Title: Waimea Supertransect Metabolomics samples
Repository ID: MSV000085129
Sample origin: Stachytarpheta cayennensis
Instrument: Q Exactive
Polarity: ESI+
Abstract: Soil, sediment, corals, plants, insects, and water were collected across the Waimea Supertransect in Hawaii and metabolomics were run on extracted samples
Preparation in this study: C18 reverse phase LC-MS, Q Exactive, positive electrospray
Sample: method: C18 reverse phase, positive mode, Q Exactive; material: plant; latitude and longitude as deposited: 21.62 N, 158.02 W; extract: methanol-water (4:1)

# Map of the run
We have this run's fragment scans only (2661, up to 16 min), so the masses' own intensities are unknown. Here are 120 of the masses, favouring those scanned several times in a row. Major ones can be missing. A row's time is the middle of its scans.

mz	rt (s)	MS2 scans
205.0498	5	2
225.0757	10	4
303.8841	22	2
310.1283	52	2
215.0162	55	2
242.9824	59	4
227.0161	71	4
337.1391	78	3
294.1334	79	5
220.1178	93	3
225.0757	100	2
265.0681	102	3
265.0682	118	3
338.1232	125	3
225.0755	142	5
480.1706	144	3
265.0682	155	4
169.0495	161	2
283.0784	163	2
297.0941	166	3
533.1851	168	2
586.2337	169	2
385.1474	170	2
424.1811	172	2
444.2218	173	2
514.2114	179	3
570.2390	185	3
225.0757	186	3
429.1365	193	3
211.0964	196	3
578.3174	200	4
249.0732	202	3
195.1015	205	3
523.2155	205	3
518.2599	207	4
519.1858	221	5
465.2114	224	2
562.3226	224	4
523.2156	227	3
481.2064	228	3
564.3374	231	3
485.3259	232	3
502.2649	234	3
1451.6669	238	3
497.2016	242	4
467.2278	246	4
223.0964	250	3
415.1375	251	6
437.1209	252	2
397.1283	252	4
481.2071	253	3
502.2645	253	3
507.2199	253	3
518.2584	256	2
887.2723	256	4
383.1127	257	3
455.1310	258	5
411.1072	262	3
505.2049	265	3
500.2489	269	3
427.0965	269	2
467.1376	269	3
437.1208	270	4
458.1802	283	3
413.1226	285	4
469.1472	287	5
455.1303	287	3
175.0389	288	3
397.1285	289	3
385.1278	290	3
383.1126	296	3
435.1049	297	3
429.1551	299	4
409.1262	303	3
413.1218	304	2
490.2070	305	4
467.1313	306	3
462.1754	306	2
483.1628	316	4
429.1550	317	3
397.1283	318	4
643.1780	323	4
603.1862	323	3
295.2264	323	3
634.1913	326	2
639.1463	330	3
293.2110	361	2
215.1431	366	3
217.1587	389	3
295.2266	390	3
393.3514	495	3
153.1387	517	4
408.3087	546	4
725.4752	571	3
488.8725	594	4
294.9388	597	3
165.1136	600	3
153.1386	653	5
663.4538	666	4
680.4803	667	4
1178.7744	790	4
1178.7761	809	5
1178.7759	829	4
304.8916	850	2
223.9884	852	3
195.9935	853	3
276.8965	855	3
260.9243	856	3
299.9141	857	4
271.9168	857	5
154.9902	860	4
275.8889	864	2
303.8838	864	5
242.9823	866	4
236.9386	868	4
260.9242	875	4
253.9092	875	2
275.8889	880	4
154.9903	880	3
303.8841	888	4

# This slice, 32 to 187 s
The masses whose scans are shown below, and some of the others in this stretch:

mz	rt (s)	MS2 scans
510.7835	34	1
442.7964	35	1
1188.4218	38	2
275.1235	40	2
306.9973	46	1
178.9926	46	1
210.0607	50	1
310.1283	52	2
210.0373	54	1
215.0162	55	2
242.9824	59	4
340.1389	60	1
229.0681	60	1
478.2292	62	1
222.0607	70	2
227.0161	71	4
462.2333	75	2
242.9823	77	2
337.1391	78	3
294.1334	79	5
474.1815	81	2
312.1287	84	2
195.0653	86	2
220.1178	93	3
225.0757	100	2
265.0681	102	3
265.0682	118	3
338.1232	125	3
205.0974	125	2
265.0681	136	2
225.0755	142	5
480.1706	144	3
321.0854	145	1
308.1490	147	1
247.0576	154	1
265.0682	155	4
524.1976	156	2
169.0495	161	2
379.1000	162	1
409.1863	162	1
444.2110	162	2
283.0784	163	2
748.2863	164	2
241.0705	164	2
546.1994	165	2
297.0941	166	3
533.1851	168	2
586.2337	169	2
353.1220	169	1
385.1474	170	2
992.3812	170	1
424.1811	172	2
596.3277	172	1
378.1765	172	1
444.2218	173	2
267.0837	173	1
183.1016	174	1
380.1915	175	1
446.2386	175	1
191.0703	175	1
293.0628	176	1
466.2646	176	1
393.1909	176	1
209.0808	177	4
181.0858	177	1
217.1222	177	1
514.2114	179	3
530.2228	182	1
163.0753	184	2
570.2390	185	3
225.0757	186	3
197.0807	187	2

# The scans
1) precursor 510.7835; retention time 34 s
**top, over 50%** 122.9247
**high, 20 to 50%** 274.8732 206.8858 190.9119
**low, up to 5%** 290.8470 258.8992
Reads as inorganic or metal-containing ion. (p = 0.80)

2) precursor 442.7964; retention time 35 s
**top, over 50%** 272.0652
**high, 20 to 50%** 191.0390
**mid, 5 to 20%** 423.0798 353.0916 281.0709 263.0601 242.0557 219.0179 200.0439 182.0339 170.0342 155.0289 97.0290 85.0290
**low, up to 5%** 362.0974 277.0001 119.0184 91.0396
Low-mass fragments fit 97.0290 C5H5O2+, 85.0290 C4H5O2+. No confident formula. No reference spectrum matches.

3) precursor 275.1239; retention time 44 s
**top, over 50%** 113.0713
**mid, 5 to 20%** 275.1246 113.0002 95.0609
Ion C11H19N2O6+, likely [M+H]+ of C11H18N2O6; structure open. (p = 0.96). Likely class: Organooxygen compounds.
Structure candidates for C11H18N2O6 [M+H]+, most likely first:
OCC1OC(OCCc2cnc[nH]2)C(O)C(O)C1O (in silico): 0.20
none of these: 0.80
Peak formulas, by exact mass:
275.1246 C11H19N2O6+ (precursor)
113.0713 C5H9N2O+ (loss of C6H10O5)
95.0609 C5H7N2+ (loss of C6H12O6)

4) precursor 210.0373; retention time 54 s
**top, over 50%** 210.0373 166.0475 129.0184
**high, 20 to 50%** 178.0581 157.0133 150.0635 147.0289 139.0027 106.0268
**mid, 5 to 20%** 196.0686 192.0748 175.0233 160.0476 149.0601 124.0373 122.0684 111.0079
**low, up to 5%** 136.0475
Ion formula C7H9NNaO5+; adduct and structure open. (p = 0.97). Likely class: Carboxylic acids and derivatives. Another ion of the same compound would help confirm this.
Peak formulas, by exact mass:
210.0373 C7H9NNaO5+ (precursor)
166.0475 C6H9NNaO3+ (loss of CO2)
157.0133 C6H5O5+ (loss of CH4NNa)
147.0289 C5H7O5+ (loss of C2H2NNa)
129.0184 C5H5O4+ (loss of C2H4NNaO)
124.0373 C4H7NNaO2+ (loss of C3H2O3)
111.0079 C5H3O3+ (loss of C2H6NNaO2)
106.0268 C4H5NNaO+ (loss of C3H4O4)

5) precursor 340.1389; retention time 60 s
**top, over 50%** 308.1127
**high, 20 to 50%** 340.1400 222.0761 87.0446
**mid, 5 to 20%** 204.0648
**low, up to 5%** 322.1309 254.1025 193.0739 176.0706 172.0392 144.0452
Ion formula C16H22NO7+; adduct and structure open. (p = 0.92).
Peak formulas, by exact mass:
340.1400 C16H22NO7+ (precursor)
308.1127 C15H18NO6+ (loss of CH4O)
254.1025 C12H16NO5+ (loss of C4H6O2)
222.0761 C11H12NO4+ (loss of C5H10O3)
87.0446 C4H7O2+

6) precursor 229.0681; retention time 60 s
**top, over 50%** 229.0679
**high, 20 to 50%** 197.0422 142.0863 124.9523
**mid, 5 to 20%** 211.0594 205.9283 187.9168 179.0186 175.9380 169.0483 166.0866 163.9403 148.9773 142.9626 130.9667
Best ion formula, uncertain: C8H14NaO6+. Another ion of the same compound would help confirm this.

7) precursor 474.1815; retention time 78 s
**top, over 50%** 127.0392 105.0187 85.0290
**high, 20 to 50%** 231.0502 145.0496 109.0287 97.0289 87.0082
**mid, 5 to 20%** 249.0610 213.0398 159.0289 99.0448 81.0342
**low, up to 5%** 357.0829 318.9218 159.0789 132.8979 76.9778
Ion C17H32NO14+, likely [M+NH4]+ of C17H28O14; structure open. (p = 0.98).
Peak formulas, by exact mass:
249.0610 C9H13O8+
231.0502 C9H11O7+
213.0398 C9H9O6+
159.0289 C6H7O5+
145.0496 C6H9O4+
127.0392 C6H7O3+
109.0287 C6H5O2+
105.0187 C3H5O4+
99.0448 C5H7O2+
97.0289 C5H5O2+
87.0082 C3H3O3+
85.0290 C4H5O2+
81.0342 C5H5O+

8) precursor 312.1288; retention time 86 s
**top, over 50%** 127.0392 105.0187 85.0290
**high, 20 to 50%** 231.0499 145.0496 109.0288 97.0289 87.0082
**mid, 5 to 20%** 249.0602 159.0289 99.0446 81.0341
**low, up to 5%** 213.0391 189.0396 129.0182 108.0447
Ion C11H22NO9+, likely [M+NH4]+ of C11H18O9; structure open. (p = 0.99). Likely class: Organooxygen compounds.
Structure candidates for C11H18O9 [M+NH4]+, most likely first:
CCOC1OC(COC(=O)CC(=O)O)C(O)C(O)C1O (in silico): 0.19
none of these: 0.81
Peak formulas, by exact mass:
249.0602 C9H13O8+
231.0499 C9H11O7+
159.0289 C6H7O5+
145.0496 C6H9O4+ (loss of C5H13NO5)
127.0392 C6H7O3+
109.0288 C6H5O2+
105.0187 C3H5O4+
99.0446 C5H7O2+
97.0289 C5H5O2+
87.0082 C3H3O3+
85.0290 C4H5O2+
81.0341 C5H5O+

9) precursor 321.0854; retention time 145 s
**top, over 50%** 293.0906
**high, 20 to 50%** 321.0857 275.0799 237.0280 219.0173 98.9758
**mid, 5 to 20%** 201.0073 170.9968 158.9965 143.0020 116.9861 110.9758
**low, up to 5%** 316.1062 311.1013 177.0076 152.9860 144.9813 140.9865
Reads as metal adduct ion. (p = 0.86)

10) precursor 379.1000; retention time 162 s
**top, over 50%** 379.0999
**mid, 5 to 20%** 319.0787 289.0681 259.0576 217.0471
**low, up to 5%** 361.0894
Ion C16H20NaO9+, likely [M+Na]+ of C16H20O9; structure open. (p = 0.96).
Structure candidates for C16H20O9 [M+Na]+, most likely first:
Gentiopicroside, C=CC1C2=CCOC(=O)C2=COC1OC1OC(CO)C(O)C(O)C1O: 0.13
CCC(=O)c1ccc(O)c(C(=O)OCC2OC(O)C(O)C(O)C2O)c1: 0.03
HY-N2723, COc1cc(C=CC(=O)OCC2OC(O)C(O)C(O)C2O)ccc1O: 0.03
none of these: 0.81
Peak formulas, by exact mass:
379.0999 C16H20NaO9+ (precursor)
361.0894 C16H18NaO8+ (loss of H2O)
319.0787 C14H16NaO7+ (loss of C2H4O2)
289.0681 C13H14NaO6+ (loss of C3H6O3)
259.0576 C12H12NaO5+ (loss of C4H8O4)
217.0471 C10H10NaO4+ (loss of C6H10O5)

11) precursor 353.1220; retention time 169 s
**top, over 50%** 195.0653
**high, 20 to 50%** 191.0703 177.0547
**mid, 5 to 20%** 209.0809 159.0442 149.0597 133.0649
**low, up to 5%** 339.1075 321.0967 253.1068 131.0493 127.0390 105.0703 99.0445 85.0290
Ion formula C17H21O8+; adduct and structure open. (p = 0.93).
Peak formulas, by exact mass:
209.0809 C11H13O4+ (loss of C6H8O4)
195.0653 C10H11O4+ (loss of C7H10O4)
191.0703 C11H11O3+ (loss of C6H10O5)
177.0547 C10H9O3+ (loss of C7H12O5)
159.0442 C10H7O2+ (loss of C7H14O6)
149.0597 C9H9O2+
133.0649 C9H9O+

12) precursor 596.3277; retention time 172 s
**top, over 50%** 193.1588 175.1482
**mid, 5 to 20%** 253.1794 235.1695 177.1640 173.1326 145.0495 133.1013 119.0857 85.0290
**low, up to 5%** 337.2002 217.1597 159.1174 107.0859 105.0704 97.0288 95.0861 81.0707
Ion C27H50NO13+, likely [M+NH4]+ of C27H46O13; structure open. (p = 0.98).
Peak formulas, by exact mass:
253.1794 C15H25O3+
235.1695 C15H23O2+
217.1597 C15H21O+
193.1588 C13H21O+
177.1640 C13H21+
175.1482 C13H19+
173.1326 C13H17+
159.1174 C12H15+
145.0495 C6H9O4+
133.1013 C10H13+
119.0857 C9H11+
107.0859 C8H11+
105.0704 C8H9+
97.0288 C5H5O2+
95.0861 C7H11+
85.0290 C4H5O2+
81.0707 C6H9+

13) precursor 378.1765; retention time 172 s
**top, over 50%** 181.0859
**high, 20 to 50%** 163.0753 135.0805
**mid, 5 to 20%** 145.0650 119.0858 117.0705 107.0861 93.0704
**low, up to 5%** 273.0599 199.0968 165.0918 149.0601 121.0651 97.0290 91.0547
Level 3: related to the [M+NH4]+ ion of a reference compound, CC1=C(COC2OC(CO)C(O)C(O)C2O)C(C(CO)C(=O)O)CC1, with -H2 (-2.0157 Da). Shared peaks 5, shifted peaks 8. Likely C16H24O9, observed as [M+NH4]+. Treat the relationship as a lead only.
Peak formulas, by exact mass:
181.0859 C10H13O3+ (loss of C6H15NO6)
165.0918 C10H13O2+
163.0753 C10H11O2+
145.0650 C10H9O+
135.0805 C9H11O+
121.0651 C8H9O+
119.0858 C9H11+
117.0705 C9H9+
107.0861 C8H11+
93.0704 C7H9+
91.0547 C7H7+

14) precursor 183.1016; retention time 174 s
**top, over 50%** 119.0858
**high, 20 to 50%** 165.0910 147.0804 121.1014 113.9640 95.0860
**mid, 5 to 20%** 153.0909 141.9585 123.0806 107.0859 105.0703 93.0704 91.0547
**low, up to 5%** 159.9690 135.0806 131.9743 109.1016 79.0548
Ion formula C10H15O3+; adduct and structure open. (p = 1.00).
Peak formulas, by exact mass:
165.0910 C10H13O2+ (loss of H2O)
153.0909 C9H13O2+ (loss of CH2O)
147.0804 C10H11O+ (loss of 2 H2O)
123.0806 C8H11O+ (loss of C2H4O2)
121.1014 C9H13+ (loss of CH2O3)
119.0858 C9H11+ (loss of CH2O2 + H2O)
107.0859 C8H11+ (loss of C2H4O3)
105.0703 C8H9+ (loss of C2H6O3)
95.0860 C7H11+ (loss of C3H4O3)
93.0704 C7H9+ (loss of C3H6O3)
91.0547 C7H7+ (loss of C3H8O3)

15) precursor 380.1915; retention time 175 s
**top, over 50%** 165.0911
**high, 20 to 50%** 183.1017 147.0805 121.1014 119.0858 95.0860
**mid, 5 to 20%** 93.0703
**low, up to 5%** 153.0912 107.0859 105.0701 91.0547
[M+NH4]+ of C16H26O9; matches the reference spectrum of O1C(CO)C(O)C(O)C(O)C1OCC1=C(C)CCC1C(CO)C(=O)O. Isomers are not excluded. Belongs to Lipids and lipid-like molecules > Prenol lipids.
Peak formulas, by exact mass:
183.1017 C10H15O3+ (loss of C6H15NO6)
165.0911 C10H13O2+
153.0912 C9H13O2+
147.0805 C10H11O+
121.1014 C9H13+
119.0858 C9H11+
107.0859 C8H11+
105.0701 C8H9+
95.0860 C7H11+
93.0703 C7H9+
91.0547 C7H7+

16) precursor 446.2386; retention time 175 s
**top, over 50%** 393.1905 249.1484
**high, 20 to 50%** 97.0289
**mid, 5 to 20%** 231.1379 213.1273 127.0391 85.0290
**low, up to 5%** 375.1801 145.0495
Ion C21H36NO9+, likely [M+NH4]+ of C21H32O9; structure open. (p = 0.99).
Peak formulas, by exact mass:
393.1905 C21H29O7+ (loss of 2 H2O + NH3)
249.1484 C15H21O3+ (loss of C6H15NO6)
231.1379 C15H19O2+
213.1273 C15H17O+
127.0391 C6H7O3+
97.0289 C5H5O2+
85.0290 C4H5O2+

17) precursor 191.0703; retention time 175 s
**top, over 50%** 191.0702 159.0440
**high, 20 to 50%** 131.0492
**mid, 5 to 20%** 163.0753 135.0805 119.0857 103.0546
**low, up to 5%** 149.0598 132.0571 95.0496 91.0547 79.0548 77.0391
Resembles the [M+H-H2O]+ spectrum of Sinapyl alcohol (COc1cc(C=CCO)cc(OC)c1O, m/z 193.0859); the precursor differs by -H2. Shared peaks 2, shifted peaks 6. Ion formula C11H11O3+. The formula is firmer than the structure.
Peak formulas, by exact mass:
191.0702 C11H11O3+ (precursor)
163.0753 C10H11O2+ (loss of CO)
159.0440 C10H7O2+ (loss of CH4O)
149.0598 C9H9O2+ (loss of C2H2O)
135.0805 C9H11O+ (loss of C2O2)
131.0492 C9H7O+ (loss of C2H4O2)
119.0857 C9H11+ (loss of C2O3)
103.0546 C8H7+ (loss of C3H4O3)
95.0496 C6H7O+ (loss of C5H4O2)
91.0547 C7H7+ (loss of C4H4O3)
79.0548 C6H7+ (loss of C5H4O3)
77.0391 C6H5+ (loss of C5H6O3)

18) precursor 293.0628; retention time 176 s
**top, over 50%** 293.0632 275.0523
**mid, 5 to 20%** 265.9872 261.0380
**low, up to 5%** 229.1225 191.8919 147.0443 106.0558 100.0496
Best ion formula, uncertain: C12H14NaO7+. Another ion of the same compound would help confirm this. (p = 0.88).
Peak formulas, by exact mass:
293.0632 C12H14NaO7+ (precursor)
275.0523 C12H12NaO6+ (loss of H2O)
261.0380 C11H10NaO6+ (loss of CH4O)

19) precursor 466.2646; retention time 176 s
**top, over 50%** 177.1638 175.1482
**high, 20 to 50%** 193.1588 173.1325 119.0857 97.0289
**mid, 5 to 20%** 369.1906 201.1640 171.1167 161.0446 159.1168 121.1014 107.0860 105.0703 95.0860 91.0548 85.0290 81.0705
Best ion formula, uncertain: C21H40NO10+. (p = 0.59).
Peak formulas, by exact mass:
369.1906 C19H29O7+
201.1640 C15H21+
193.1588 C13H21O+
177.1638 C13H21+
175.1482 C13H19+
173.1325 C13H17+
171.1167 C13H15+
161.0446 C6H9O5+
159.1168 C12H15+
121.1014 C9H13+
119.0857 C9H11+
107.0860 C8H11+
105.0703 C8H9+
97.0289 C5H5O2+
95.0860 C7H11+
91.0548 C7H7+
85.0290 C4H5O2+
81.0705 C6H9+

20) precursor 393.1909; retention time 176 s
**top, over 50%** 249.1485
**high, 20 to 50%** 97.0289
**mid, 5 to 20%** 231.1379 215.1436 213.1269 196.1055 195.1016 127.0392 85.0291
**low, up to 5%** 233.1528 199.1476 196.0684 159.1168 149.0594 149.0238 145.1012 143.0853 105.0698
Appears at about the same time as scan 16, and together they fit one molecule, C21H32O9, as [M+NH4]+ there and [M+H-2H2O]+ here. That would make the ion C21H29O7+.
Structure candidates for C21H30O8 [M+H-H2O]+, most likely first:
Pteroside D, Cc1cc2c(c(C)c1CCOC1OC(CO)C(O)C(O)C1O)C(=O)C(C)(C)C2O: 0.06
Pteroside A, Cc1cc2c(c(C)c1CCOC1OC(CO)C(O)C(O)C1O)C(=O)C(C)(CO)C2: 0.04
Onitin 2'-O-glucoside, Cc1c(O)c2c(c(C)c1CCOC1OC(CO)C(O)C(O)C1O)C(=O)C(C)(C)C2: 0.03
none of these: 0.87
Peak formulas, by exact mass:
249.1485 C15H21O3+ (loss of C6H8O4)
231.1379 C15H19O2+ (loss of C6H10O5)
215.1436 C15H19O+ (loss of C6H10O6)
213.1269 C15H17O+ (loss of C6H12O6)
195.1016 C11H15O3+ (loss of C10H14O4)
127.0392 C6H7O3+
97.0289 C5H5O2+
85.0291 C4H5O2+

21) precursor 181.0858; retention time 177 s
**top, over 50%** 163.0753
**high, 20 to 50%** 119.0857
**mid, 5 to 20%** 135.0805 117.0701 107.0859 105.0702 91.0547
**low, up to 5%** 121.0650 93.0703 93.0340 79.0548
Ion C10H13O3+, likely [M+H]+ of C10H12O3; structure open. (p = 0.87).
Peak formulas, by exact mass:
163.0753 C10H11O2+ (loss of H2O)
135.0805 C9H11O+ (loss of CH2O2)
119.0857 C9H11+ (loss of CH2O3)
117.0701 C9H9+ (loss of CH2O2 + H2O)
107.0859 C8H11+ (loss of C2H2O3)
105.0702 C8H9+ (loss of C2H4O3)
93.0703 C7H9+ (loss of C3H4O3)
91.0547 C7H7+ (loss of C3H6O3)
79.0548 C6H7+ (loss of C4H6O3)

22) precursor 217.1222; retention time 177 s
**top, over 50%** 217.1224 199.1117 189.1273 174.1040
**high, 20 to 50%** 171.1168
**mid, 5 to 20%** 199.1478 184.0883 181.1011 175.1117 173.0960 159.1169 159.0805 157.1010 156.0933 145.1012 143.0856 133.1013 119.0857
Ion formula C14H17O2+; adduct and structure open. (p = 1.00).
Peak formulas, by exact mass:
217.1224 C14H17O2+ (precursor)
199.1117 C14H15O+ (loss of H2O)
189.1273 C13H17O+ (loss of CO)
184.0883 C13H12O+•
181.1011 C14H13+ (loss of 2 H2O)
175.1117 C12H15O+ (loss of C2H2O)
174.1040 C12H14O+•
173.0960 C12H13O+ (loss of C2H4O)
171.1168 C13H15+ (loss of CH2O2)
159.1169 C12H15+ (loss of C2H2O2)
159.0805 C11H11O+ (loss of C3H6O)
157.1010 C12H13+ (loss of C2H4O2)
156.0933 C12H12+•
145.1012 C11H13+ (loss of C3H4O2)
143.0856 C11H11+ (loss of C3H6O2)
133.1013 C10H13+ (loss of C4H4O2)
119.0857 C9H11+ (loss of C5H6O2)

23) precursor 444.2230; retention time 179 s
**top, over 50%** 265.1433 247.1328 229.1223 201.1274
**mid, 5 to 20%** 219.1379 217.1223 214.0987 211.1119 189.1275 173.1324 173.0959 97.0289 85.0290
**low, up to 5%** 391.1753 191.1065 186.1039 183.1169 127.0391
Ion C21H34NO9+, likely [M+NH4]+ of C21H30O9; structure open. (p = 0.98).
Peak formulas, by exact mass:
265.1433 C15H21O4+ (loss of C6H13NO5)
247.1328 C15H19O3+ (loss of C6H15NO6)
229.1223 C15H17O2+
219.1379 C14H19O2+
217.1223 C14H17O2+
211.1119 C15H15O+
201.1274 C14H17O+
189.1275 C13H17O+
173.1324 C13H17+
173.0959 C12H13O+
97.0289 C5H5O2+
85.0290 C4H5O2+

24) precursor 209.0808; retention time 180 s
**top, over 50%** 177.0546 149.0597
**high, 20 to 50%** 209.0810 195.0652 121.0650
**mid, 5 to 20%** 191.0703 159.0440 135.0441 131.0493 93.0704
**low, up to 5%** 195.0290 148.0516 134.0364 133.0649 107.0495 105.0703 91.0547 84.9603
Ion formula C11H13O4+; adduct and structure open. (p = 1.00).
Peak formulas, by exact mass:
209.0810 C11H13O4+ (precursor)
195.0652 C10H11O4+ (loss of CH2)
191.0703 C11H11O3+ (loss of H2O)
177.0546 C10H9O3+ (loss of CH4O)
159.0440 C10H7O2+
149.0597 C9H9O2+ (loss of C2H4O2)
135.0441 C8H7O2+ (loss of C3H6O2)
131.0493 C9H7O+ (loss of C2H6O3)
121.0650 C8H9O+ (loss of C3H4O3)
107.0495 C7H7O+ (loss of C4H6O3)
93.0704 C7H9+ (loss of C4H4O4)

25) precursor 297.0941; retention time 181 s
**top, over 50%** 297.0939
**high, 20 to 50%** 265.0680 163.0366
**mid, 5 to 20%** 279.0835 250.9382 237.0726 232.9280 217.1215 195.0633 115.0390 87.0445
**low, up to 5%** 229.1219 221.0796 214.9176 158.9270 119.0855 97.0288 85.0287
Ion C12H18NaO7+, likely [M+Na]+ of C12H18O7; structure open. (p = 0.93).
Peak formulas, by exact mass:
297.0939 C12H18NaO7+ (precursor)
279.0835 C12H16NaO6+ (loss of H2O)
265.0680 C11H14NaO6+ (loss of CH4O)
221.0796 C10H14NaO4+ (loss of C2H4O3)
195.0633 C8H12NaO4+ (loss of C4H6O3)
163.0366 C7H8NaO3+ (loss of C5H10O4)
119.0855 C9H11+ (loss of C3H7NaO7)
115.0390 C5H7O3+ (loss of C7H11NaO4)
97.0288 C5H5O2+
87.0445 C4H7O2+
85.0287 C4H5O2+

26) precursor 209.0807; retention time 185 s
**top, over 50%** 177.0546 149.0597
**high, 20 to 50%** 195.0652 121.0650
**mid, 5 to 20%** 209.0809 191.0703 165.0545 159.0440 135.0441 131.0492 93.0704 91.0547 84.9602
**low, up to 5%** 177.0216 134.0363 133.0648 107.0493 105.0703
Ion formula C11H13O4+; adduct and structure open. (p = 1.00).
Peak formulas, by exact mass:
209.0809 C11H13O4+ (precursor)
195.0652 C10H11O4+ (loss of CH2)
191.0703 C11H11O3+ (loss of H2O)
177.0546 C10H9O3+ (loss of CH4O)
165.0545 C9H9O3+ (loss of C2H4O)
159.0440 C10H7O2+
149.0597 C9H9O2+ (loss of C2H4O2)
135.0441 C8H7O2+ (loss of C3H6O2)
131.0492 C9H7O+ (loss of C2H6O3)
121.0650 C8H9O+ (loss of C3H4O3)
93.0704 C7H9+ (loss of C4H4O4)
91.0547 C7H7+ (loss of C4H6O4)

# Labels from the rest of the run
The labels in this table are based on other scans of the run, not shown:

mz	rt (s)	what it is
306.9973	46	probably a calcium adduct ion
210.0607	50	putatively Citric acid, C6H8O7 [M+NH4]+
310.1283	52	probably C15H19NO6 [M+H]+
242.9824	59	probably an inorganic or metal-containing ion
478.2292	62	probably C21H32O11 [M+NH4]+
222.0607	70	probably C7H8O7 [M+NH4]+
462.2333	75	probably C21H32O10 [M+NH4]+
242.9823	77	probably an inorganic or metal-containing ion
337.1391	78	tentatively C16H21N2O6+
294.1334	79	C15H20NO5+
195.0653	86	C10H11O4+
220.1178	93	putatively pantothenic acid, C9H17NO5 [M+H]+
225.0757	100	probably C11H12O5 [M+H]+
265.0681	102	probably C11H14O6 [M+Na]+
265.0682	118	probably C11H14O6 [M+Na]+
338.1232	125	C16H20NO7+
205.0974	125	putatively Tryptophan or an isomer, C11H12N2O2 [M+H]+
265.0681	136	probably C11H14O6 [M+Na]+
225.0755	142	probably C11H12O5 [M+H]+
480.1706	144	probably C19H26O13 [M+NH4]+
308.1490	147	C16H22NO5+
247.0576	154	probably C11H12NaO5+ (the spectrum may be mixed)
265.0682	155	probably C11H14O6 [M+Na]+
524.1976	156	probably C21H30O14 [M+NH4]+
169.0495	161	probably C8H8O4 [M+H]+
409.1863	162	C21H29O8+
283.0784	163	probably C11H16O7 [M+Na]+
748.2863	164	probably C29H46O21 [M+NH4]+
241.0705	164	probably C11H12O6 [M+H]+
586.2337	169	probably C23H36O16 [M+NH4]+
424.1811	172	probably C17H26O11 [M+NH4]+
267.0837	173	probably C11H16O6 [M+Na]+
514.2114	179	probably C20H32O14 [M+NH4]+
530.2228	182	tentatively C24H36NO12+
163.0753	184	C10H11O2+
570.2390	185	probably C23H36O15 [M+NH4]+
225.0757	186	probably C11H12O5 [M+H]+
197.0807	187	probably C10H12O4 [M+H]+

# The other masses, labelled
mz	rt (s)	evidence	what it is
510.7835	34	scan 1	probably an inorganic or metal-containing ion
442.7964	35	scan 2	unknown
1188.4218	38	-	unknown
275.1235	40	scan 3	probably C11H18N2O6 [M+H]+
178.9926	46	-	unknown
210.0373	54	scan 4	probably C7H9NNaO5+
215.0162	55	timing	probably [M+Na]+ of the molecule that gives 210.0607 (putatively Citric acid)
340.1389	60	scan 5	C16H22NO7+
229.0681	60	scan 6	tentatively C8H14NaO6+
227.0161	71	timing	probably [M+Na]+ of the molecule that gives 222.0607 (C7H8O7)
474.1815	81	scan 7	probably C17H28O14 [M+NH4]+
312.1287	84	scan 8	probably C11H18O9 [M+NH4]+
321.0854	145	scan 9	probably a metal adduct ion
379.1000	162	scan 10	probably C16H20O9 [M+Na]+
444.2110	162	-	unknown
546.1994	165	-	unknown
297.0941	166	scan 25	probably C12H18O7 [M+Na]+
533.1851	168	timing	probably [M+H-2H2O]+ of the molecule that gives 586.2337 (C23H36O16)
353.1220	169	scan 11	C17H21O8+
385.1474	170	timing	probably [M+Na]+ of the molecule that gives 380.1915 (C16H26O9)
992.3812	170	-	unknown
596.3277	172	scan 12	probably C27H46O13 [M+NH4]+
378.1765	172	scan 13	probably C16H24O9 [M+NH4]+
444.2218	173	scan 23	probably C21H30O9 [M+NH4]+
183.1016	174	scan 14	C10H15O3+
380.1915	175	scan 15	putatively CC1=C(COC2OC(CO)C(O)C(O)C2O)C(C(CO)C(=O)O)CC1 or an isomer, C16H26O9 [M+NH4]+
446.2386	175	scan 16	probably C21H32O9 [M+NH4]+
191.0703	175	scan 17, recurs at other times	C11H11O3+ (perhaps background, or a peak's tail)
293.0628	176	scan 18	tentatively C12H14NaO7+
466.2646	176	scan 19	tentatively C21H40NO10+
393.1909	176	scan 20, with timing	probably [M+H-2H2O]+ of the molecule that gives 446.2386 (C21H32O9)
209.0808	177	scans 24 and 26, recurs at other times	C11H13O4+ (perhaps background, or a peak's tail)
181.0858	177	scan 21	probably C10H12O3 [M+H]+
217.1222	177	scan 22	C14H17O2+

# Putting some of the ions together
- At 50 s, 2 masses probably come from one molecule, putatively Citric acid (C6H8O7): 210.0607 [M+NH4]+ and 215.0162 [M+Na]+.
- At 70 s, 2 masses probably come from one molecule, C7H8O7: 222.0607 [M+NH4]+ and 227.0161 [M+Na]+.
- At 169 s, 2 masses probably come from one molecule, C23H36O16: 586.2337 [M+NH4]+ and 533.1851 [M+H-2H2O]+.
- At 175 s, 2 masses probably come from one molecule, putatively CC1=C(COC2OC(CO)C(O)C(O)C2O)C(C(CO)C(=O)O)CC1 or an isomer (C16H26O9): 380.1915 [M+NH4]+ and 385.1474 [M+Na]+.
- At 175 s, 2 masses probably come from one molecule, C21H32O9: 446.2386 [M+NH4]+ and 393.1909 [M+H-2H2O]+.